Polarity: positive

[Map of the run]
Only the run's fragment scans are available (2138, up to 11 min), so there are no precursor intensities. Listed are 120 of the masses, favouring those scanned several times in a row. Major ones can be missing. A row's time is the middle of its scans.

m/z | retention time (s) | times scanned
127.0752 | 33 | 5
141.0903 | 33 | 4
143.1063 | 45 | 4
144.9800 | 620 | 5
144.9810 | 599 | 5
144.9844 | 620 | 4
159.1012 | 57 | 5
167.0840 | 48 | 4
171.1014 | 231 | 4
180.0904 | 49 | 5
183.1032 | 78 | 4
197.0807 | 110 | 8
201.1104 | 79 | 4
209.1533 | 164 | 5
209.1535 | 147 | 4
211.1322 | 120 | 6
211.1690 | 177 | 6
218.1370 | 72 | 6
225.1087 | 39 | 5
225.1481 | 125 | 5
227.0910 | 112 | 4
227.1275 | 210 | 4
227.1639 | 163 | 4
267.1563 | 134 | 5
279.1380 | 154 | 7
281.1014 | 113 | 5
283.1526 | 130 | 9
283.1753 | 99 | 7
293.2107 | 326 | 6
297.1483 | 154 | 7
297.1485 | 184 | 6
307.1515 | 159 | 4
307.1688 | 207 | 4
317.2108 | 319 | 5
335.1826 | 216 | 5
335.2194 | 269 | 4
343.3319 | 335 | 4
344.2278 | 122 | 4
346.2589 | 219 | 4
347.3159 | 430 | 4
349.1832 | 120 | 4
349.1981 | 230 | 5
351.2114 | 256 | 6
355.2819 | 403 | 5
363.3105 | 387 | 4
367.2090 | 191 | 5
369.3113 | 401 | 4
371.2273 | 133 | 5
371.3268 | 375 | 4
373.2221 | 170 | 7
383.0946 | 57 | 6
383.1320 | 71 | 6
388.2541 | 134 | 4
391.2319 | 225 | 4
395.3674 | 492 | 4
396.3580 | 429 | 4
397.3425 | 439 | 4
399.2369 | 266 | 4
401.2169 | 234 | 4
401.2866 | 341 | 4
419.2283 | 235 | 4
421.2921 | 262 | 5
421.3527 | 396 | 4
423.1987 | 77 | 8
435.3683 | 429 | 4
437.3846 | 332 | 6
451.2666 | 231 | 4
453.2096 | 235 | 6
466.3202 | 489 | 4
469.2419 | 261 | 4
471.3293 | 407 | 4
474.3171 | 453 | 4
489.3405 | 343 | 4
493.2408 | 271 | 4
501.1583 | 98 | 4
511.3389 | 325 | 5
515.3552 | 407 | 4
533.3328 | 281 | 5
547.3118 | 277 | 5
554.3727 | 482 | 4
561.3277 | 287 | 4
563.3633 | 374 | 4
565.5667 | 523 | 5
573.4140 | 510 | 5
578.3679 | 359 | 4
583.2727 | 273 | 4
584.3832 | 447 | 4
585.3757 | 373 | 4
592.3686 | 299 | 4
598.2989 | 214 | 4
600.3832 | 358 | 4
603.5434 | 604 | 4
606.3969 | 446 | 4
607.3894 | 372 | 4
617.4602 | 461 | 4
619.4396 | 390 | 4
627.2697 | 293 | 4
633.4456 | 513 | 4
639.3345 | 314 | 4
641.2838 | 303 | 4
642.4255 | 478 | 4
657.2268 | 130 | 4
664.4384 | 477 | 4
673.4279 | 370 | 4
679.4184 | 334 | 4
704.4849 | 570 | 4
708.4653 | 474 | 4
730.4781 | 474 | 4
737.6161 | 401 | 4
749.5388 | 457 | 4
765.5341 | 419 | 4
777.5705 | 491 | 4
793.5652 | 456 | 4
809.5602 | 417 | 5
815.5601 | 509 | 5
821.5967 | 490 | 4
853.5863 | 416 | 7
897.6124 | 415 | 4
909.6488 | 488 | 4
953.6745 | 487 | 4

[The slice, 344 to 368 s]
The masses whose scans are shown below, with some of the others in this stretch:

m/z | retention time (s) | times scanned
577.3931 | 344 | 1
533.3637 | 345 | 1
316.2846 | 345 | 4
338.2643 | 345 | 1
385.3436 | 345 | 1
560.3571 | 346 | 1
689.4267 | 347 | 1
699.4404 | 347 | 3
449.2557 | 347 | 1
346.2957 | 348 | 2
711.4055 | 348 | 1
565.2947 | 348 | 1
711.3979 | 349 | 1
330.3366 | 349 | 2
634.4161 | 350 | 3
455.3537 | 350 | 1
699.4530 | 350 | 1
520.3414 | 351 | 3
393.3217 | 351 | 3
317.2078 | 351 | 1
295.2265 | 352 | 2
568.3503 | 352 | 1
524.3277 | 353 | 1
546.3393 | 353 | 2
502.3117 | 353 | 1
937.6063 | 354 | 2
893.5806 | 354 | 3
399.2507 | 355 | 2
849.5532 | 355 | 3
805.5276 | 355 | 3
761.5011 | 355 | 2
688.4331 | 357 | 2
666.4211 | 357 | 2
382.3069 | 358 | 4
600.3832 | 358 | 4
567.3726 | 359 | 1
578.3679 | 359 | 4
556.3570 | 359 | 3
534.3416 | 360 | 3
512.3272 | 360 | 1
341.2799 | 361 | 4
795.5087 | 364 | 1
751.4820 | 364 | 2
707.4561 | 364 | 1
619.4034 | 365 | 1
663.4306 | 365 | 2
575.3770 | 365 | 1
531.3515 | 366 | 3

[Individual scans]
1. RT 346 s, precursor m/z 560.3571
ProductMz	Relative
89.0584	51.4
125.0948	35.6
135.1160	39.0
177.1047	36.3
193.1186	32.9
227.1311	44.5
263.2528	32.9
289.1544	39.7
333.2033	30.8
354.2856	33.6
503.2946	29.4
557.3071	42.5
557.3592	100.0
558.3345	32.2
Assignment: Small ions: 135.1160 C10H15+.

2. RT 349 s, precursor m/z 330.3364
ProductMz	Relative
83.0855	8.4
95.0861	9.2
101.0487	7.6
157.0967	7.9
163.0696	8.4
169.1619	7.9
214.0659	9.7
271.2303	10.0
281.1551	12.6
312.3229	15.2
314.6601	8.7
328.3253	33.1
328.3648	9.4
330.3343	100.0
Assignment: Tentative composition C20H44NO2+.

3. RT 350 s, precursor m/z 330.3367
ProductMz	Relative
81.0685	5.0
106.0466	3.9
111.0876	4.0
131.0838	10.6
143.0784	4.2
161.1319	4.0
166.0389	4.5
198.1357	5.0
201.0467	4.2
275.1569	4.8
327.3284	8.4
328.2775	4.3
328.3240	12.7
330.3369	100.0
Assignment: Tentative composition C20H44NO2+.

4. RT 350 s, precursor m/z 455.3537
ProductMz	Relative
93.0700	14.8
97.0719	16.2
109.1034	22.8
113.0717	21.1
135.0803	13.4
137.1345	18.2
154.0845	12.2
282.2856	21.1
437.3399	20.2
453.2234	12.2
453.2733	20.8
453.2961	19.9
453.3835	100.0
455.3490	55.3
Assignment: Tentative composition C30H47O3+. A better scan would help confirm this. Some main peaks are unassigned, so the spectrum may be mixed.

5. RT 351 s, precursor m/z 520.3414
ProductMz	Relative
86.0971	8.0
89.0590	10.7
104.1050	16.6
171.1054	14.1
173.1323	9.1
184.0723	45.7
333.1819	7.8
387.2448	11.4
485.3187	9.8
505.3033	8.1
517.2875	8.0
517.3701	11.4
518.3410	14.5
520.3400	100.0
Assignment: Composition C26H51NO7P+; not identified further. A better scan would help confirm this.

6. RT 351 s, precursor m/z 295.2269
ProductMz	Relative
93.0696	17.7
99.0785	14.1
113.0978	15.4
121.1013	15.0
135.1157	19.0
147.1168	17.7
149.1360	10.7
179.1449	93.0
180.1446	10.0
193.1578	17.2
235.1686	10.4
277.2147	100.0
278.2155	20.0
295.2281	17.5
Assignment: A weak lead: FA 18:3;O, C18H30O3, [M+H]+. Confidence 0.58.
Assigned peaks:
- 93.0696: C7H9+
- 121.1013: C9H13+
- 135.1157: C10H15+
- 147.1168: C11H15+
- 193.1578: C13H21O+
- 235.1686: C15H23O2+ loss of C3H8O
- 277.2147: C18H29O2+ loss of H2O
- 295.2281: C18H31O3+ precursor

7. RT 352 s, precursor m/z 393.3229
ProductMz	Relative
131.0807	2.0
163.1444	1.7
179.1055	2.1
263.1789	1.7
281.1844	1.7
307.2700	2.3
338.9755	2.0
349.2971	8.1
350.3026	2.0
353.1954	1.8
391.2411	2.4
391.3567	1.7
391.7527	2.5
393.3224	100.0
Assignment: Small ions: 131.0807 C5H11N2O2+.

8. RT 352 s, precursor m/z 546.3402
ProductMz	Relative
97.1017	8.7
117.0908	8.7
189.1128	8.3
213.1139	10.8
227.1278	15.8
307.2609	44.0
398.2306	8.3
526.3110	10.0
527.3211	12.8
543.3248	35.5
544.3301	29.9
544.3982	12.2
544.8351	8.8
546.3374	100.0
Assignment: Small ions: 117.0908 C6H13O2+, 97.1017 C7H13+.

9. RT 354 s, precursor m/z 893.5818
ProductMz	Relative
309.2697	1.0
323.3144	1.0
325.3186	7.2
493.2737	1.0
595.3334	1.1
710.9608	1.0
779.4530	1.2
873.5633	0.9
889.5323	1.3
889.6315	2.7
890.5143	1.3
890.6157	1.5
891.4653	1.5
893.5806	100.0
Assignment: No confident match or formula.

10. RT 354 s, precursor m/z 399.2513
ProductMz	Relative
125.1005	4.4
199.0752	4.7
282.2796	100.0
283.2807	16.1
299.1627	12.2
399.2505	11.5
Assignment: Tentative composition C18H40O7P+. Some main peaks are unassigned, so the spectrum may be mixed.

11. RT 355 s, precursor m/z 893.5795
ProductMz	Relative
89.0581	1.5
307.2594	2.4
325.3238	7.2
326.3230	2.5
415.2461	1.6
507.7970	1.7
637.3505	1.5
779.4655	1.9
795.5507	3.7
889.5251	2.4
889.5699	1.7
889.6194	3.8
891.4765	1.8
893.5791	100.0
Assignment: Not annotated.

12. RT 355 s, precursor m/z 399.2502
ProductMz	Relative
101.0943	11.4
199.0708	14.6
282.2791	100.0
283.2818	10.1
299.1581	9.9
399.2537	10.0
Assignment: Tentative composition C18H40O7P+.

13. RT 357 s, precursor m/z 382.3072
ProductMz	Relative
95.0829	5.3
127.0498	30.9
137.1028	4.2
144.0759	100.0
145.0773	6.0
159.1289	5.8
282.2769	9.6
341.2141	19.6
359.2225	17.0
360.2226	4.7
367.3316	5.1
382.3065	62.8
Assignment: Tentative composition C21H40N3O3+. A better scan would help confirm this. Confidence 0.81.
Assigned peaks:
- 127.0498: C5H7N2O2+
- 144.0759: C5H10N3O2+
- 382.3065: C21H40N3O3+ precursor

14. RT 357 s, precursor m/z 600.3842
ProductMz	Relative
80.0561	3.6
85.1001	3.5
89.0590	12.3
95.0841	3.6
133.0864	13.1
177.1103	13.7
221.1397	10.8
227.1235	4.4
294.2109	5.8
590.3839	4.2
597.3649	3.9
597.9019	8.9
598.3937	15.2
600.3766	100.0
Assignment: Small ions: 133.0864 C6H13O3+, 89.0590 C4H9O2+. Often a marker: 133.0864 (polyethylene glycol unit), 89.0590 (polyethylene glycol unit); isomers are possible.

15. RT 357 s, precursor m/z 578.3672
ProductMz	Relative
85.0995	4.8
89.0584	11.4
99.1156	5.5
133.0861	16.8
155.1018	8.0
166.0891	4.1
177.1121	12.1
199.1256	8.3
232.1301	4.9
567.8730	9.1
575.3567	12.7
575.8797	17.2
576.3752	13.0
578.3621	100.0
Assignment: Small ions: 133.0861 C6H13O3+. Often a marker: 133.0861 (polyethylene glycol unit); isomers are possible.

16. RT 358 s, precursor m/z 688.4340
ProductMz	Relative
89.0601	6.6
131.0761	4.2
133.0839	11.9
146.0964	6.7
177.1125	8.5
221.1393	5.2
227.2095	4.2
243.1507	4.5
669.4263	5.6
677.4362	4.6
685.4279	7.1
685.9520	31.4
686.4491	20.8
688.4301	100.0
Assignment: Small ions: 146.0964 C10H12N+, 89.0601 C4H9O2+. Often a marker: 89.0601 (polyethylene glycol unit); isomers are possible.

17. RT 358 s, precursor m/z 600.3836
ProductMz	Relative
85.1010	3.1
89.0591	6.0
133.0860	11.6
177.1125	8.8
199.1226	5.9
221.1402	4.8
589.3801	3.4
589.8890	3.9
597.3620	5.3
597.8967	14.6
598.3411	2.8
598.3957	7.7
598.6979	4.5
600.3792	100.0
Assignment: Small ions: 133.0860 C6H13O3+, 89.0591 C4H9O2+, 85.1010 C6H13+. Often a marker: 133.0860 (polyethylene glycol unit), 89.0591 (polyethylene glycol unit); isomers are possible.

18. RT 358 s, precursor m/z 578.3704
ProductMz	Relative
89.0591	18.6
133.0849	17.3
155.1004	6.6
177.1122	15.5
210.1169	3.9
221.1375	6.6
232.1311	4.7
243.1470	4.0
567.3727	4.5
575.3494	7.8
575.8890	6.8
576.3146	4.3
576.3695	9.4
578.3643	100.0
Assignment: Small ions: 89.0591 C4H9O2+. Often a marker: 89.0591 (polyethylene glycol unit); isomers are possible.

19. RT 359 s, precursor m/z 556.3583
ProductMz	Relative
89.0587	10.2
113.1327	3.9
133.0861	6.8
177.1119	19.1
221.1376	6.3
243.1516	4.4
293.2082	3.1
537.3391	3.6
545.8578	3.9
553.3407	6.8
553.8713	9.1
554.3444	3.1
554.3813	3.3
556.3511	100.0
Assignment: Small ions: 133.0861 C6H13O3+, 113.1327 C8H17+. Often a marker: 133.0861 (polyethylene glycol unit); isomers are possible.

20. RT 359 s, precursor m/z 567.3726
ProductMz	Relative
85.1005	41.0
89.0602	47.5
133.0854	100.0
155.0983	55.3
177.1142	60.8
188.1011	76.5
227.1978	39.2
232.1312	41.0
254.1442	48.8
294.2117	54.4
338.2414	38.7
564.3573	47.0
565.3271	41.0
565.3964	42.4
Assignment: Small ions: 89.0602 C4H9O2+, 85.1005 C6H13+. Often a marker: 89.0602 (polyethylene glycol unit); isomers are possible.

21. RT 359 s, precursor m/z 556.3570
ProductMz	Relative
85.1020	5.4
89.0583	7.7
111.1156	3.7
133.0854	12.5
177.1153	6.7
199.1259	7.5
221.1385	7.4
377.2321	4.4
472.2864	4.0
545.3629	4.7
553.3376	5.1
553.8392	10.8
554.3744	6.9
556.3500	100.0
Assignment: No annotation.

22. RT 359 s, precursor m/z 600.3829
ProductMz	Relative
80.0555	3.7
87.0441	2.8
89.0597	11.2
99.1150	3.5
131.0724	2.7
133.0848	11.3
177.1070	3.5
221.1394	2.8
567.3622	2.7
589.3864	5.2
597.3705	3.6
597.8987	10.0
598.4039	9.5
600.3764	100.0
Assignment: Small ions: 89.0597 C4H9O2+, 87.0441 C4H7O2+. Often a marker: 89.0597 (polyethylene glycol unit); isomers are possible.

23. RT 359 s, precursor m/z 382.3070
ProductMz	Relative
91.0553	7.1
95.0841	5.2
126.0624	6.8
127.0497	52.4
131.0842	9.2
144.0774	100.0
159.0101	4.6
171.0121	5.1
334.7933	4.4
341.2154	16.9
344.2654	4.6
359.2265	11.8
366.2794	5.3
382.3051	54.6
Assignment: Tentative composition C21H40N3O3+. A better scan would help confirm this. Confidence 0.79.
Assigned peaks:
- 127.0497: C5H7N2O2+
- 382.3051: C21H40N3O3+ precursor

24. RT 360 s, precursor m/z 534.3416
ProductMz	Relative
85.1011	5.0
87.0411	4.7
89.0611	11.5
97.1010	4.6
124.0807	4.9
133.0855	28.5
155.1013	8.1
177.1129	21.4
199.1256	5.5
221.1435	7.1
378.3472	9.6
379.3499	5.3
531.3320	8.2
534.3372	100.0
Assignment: Small ions: 133.0855 C6H13O3+, 97.1010 C7H13+, 85.1011 C6H13+. Often a marker: 133.0855 (polyethylene glycol unit); isomers are possible.

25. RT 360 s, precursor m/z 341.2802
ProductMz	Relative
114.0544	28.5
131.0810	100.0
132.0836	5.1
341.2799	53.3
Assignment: Ion C19H37N2O3+, likely [M+H]+ of C19H36N2O3; structure open. Confidence 0.90.
Assigned peaks:
- 114.0544: C5H8NO2+
- 131.0810: C5H11N2O2+
- 341.2799: C19H37N2O3+ precursor
Chance of each structure for C19H36N2O3 [M+H]+:
- CCCCCCCCCCCCCC(=O)NCCN1CCOC1=O (in silico): 0.16
- none of these: 0.84

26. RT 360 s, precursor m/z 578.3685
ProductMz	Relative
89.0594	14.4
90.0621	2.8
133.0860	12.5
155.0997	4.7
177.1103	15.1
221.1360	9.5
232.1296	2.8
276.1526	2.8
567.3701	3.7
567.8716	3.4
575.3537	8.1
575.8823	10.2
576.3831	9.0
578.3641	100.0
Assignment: Small ions: 133.0860 C6H13O3+, 89.0594 C4H9O2+. Often a marker: 133.0860 (polyethylene glycol unit), 89.0594 (polyethylene glycol unit); isomers are possible.

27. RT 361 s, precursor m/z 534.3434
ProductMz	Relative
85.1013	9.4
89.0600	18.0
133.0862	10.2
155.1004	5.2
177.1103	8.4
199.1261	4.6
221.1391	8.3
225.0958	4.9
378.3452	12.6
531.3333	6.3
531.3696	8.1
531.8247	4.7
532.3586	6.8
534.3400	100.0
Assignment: Small ions: 133.0862 C6H13O3+, 89.0600 C4H9O2+, 85.1013 C6H13+. Often a marker: 133.0862 (polyethylene glycol unit), 89.0600 (polyethylene glycol unit); isomers are possible.

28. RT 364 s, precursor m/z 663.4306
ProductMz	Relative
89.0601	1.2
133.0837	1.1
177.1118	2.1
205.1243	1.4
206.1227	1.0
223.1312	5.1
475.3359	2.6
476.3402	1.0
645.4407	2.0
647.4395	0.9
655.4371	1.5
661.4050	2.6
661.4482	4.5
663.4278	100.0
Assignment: Composition C32H64NaO12+; not identified further. Another ion of the same compound would help confirm this.

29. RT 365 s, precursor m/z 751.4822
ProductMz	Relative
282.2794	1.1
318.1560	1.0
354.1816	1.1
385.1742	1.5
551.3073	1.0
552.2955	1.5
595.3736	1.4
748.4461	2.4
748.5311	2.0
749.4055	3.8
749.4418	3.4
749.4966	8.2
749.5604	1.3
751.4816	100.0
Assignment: Tentative composition C36H72NaO14+. A better scan would help confirm this.

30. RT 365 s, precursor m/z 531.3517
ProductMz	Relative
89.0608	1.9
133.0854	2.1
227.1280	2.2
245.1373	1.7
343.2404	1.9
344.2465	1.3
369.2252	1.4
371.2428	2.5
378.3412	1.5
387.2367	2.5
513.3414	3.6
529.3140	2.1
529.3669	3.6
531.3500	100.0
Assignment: Losses from the precursor: H2O to 513.3414.

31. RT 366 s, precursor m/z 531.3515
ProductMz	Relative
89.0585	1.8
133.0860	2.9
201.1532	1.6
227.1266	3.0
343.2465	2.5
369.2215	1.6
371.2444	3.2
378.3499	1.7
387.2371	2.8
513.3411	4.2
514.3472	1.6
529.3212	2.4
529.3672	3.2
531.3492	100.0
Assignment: Tentative composition C26H52NaO9+. Another ion of the same compound would help confirm this.

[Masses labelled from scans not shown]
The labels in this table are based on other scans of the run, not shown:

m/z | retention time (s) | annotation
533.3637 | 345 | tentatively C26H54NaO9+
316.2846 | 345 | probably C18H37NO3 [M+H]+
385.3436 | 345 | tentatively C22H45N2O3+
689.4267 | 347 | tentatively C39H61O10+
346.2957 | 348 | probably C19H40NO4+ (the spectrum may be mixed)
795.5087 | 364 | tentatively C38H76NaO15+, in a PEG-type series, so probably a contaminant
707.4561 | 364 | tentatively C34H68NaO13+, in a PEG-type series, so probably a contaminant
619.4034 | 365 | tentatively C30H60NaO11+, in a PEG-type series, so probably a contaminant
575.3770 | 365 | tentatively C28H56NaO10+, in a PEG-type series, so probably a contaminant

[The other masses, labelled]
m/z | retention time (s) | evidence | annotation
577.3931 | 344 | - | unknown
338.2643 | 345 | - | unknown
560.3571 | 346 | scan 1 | unknown
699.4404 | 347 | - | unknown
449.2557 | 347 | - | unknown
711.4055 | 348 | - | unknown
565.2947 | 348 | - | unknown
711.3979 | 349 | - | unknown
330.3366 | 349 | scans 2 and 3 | tentatively C20H44NO2+
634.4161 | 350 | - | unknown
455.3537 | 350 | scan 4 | tentatively C30H47O3+ (the spectrum may be mixed)
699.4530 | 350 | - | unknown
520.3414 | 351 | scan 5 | probably C26H51NO7P+
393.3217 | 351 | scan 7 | unknown
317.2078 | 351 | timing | probably [M+Na]+ of the molecule that gives 295.2265 (tentatively FA 18:3;O)
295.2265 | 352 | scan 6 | tentatively FA 18:3;O, C18H30O3 [M+H]+
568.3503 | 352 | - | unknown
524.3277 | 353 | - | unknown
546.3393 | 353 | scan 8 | unknown
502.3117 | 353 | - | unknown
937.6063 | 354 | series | likely a PEG-type polymer or detergent, in a series 44.026 Da apart in neutral mass
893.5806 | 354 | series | likely a PEG-type polymer or detergent, in a series 44.026 Da apart in neutral mass
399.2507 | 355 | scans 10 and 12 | tentatively C18H40O7P+ (the spectrum may be mixed)
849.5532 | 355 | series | likely a PEG-type polymer or detergent, in a series 44.026 Da apart in neutral mass
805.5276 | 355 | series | likely a PEG-type polymer or detergent, in a series 44.026 Da apart in neutral mass
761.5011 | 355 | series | likely a PEG-type polymer or detergent, in a series 44.026 Da apart in neutral mass
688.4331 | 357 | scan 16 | unknown
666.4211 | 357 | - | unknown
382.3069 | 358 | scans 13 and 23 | tentatively C21H40N3O3+
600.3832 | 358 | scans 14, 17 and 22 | unknown
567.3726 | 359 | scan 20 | unknown
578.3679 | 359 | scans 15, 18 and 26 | unknown
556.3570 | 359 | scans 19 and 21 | unknown
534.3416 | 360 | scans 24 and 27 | unknown
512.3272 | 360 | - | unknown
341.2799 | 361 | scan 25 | probably C19H36N2O3 [M+H]+
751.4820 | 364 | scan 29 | tentatively C36H72NaO14+, in a PEG-type series, so probably a contaminant
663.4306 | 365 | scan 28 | probably C32H64NaO12+, in a PEG-type series, so probably a contaminant
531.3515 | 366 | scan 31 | tentatively C26H52NaO9+, in a PEG-type series, so probably a contaminant

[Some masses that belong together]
- At 352 s, 2 masses probably come from one molecule, tentatively FA 18:3;O (C18H30O3): 295.2265 [M+H]+ and 317.2078 [M+Na]+.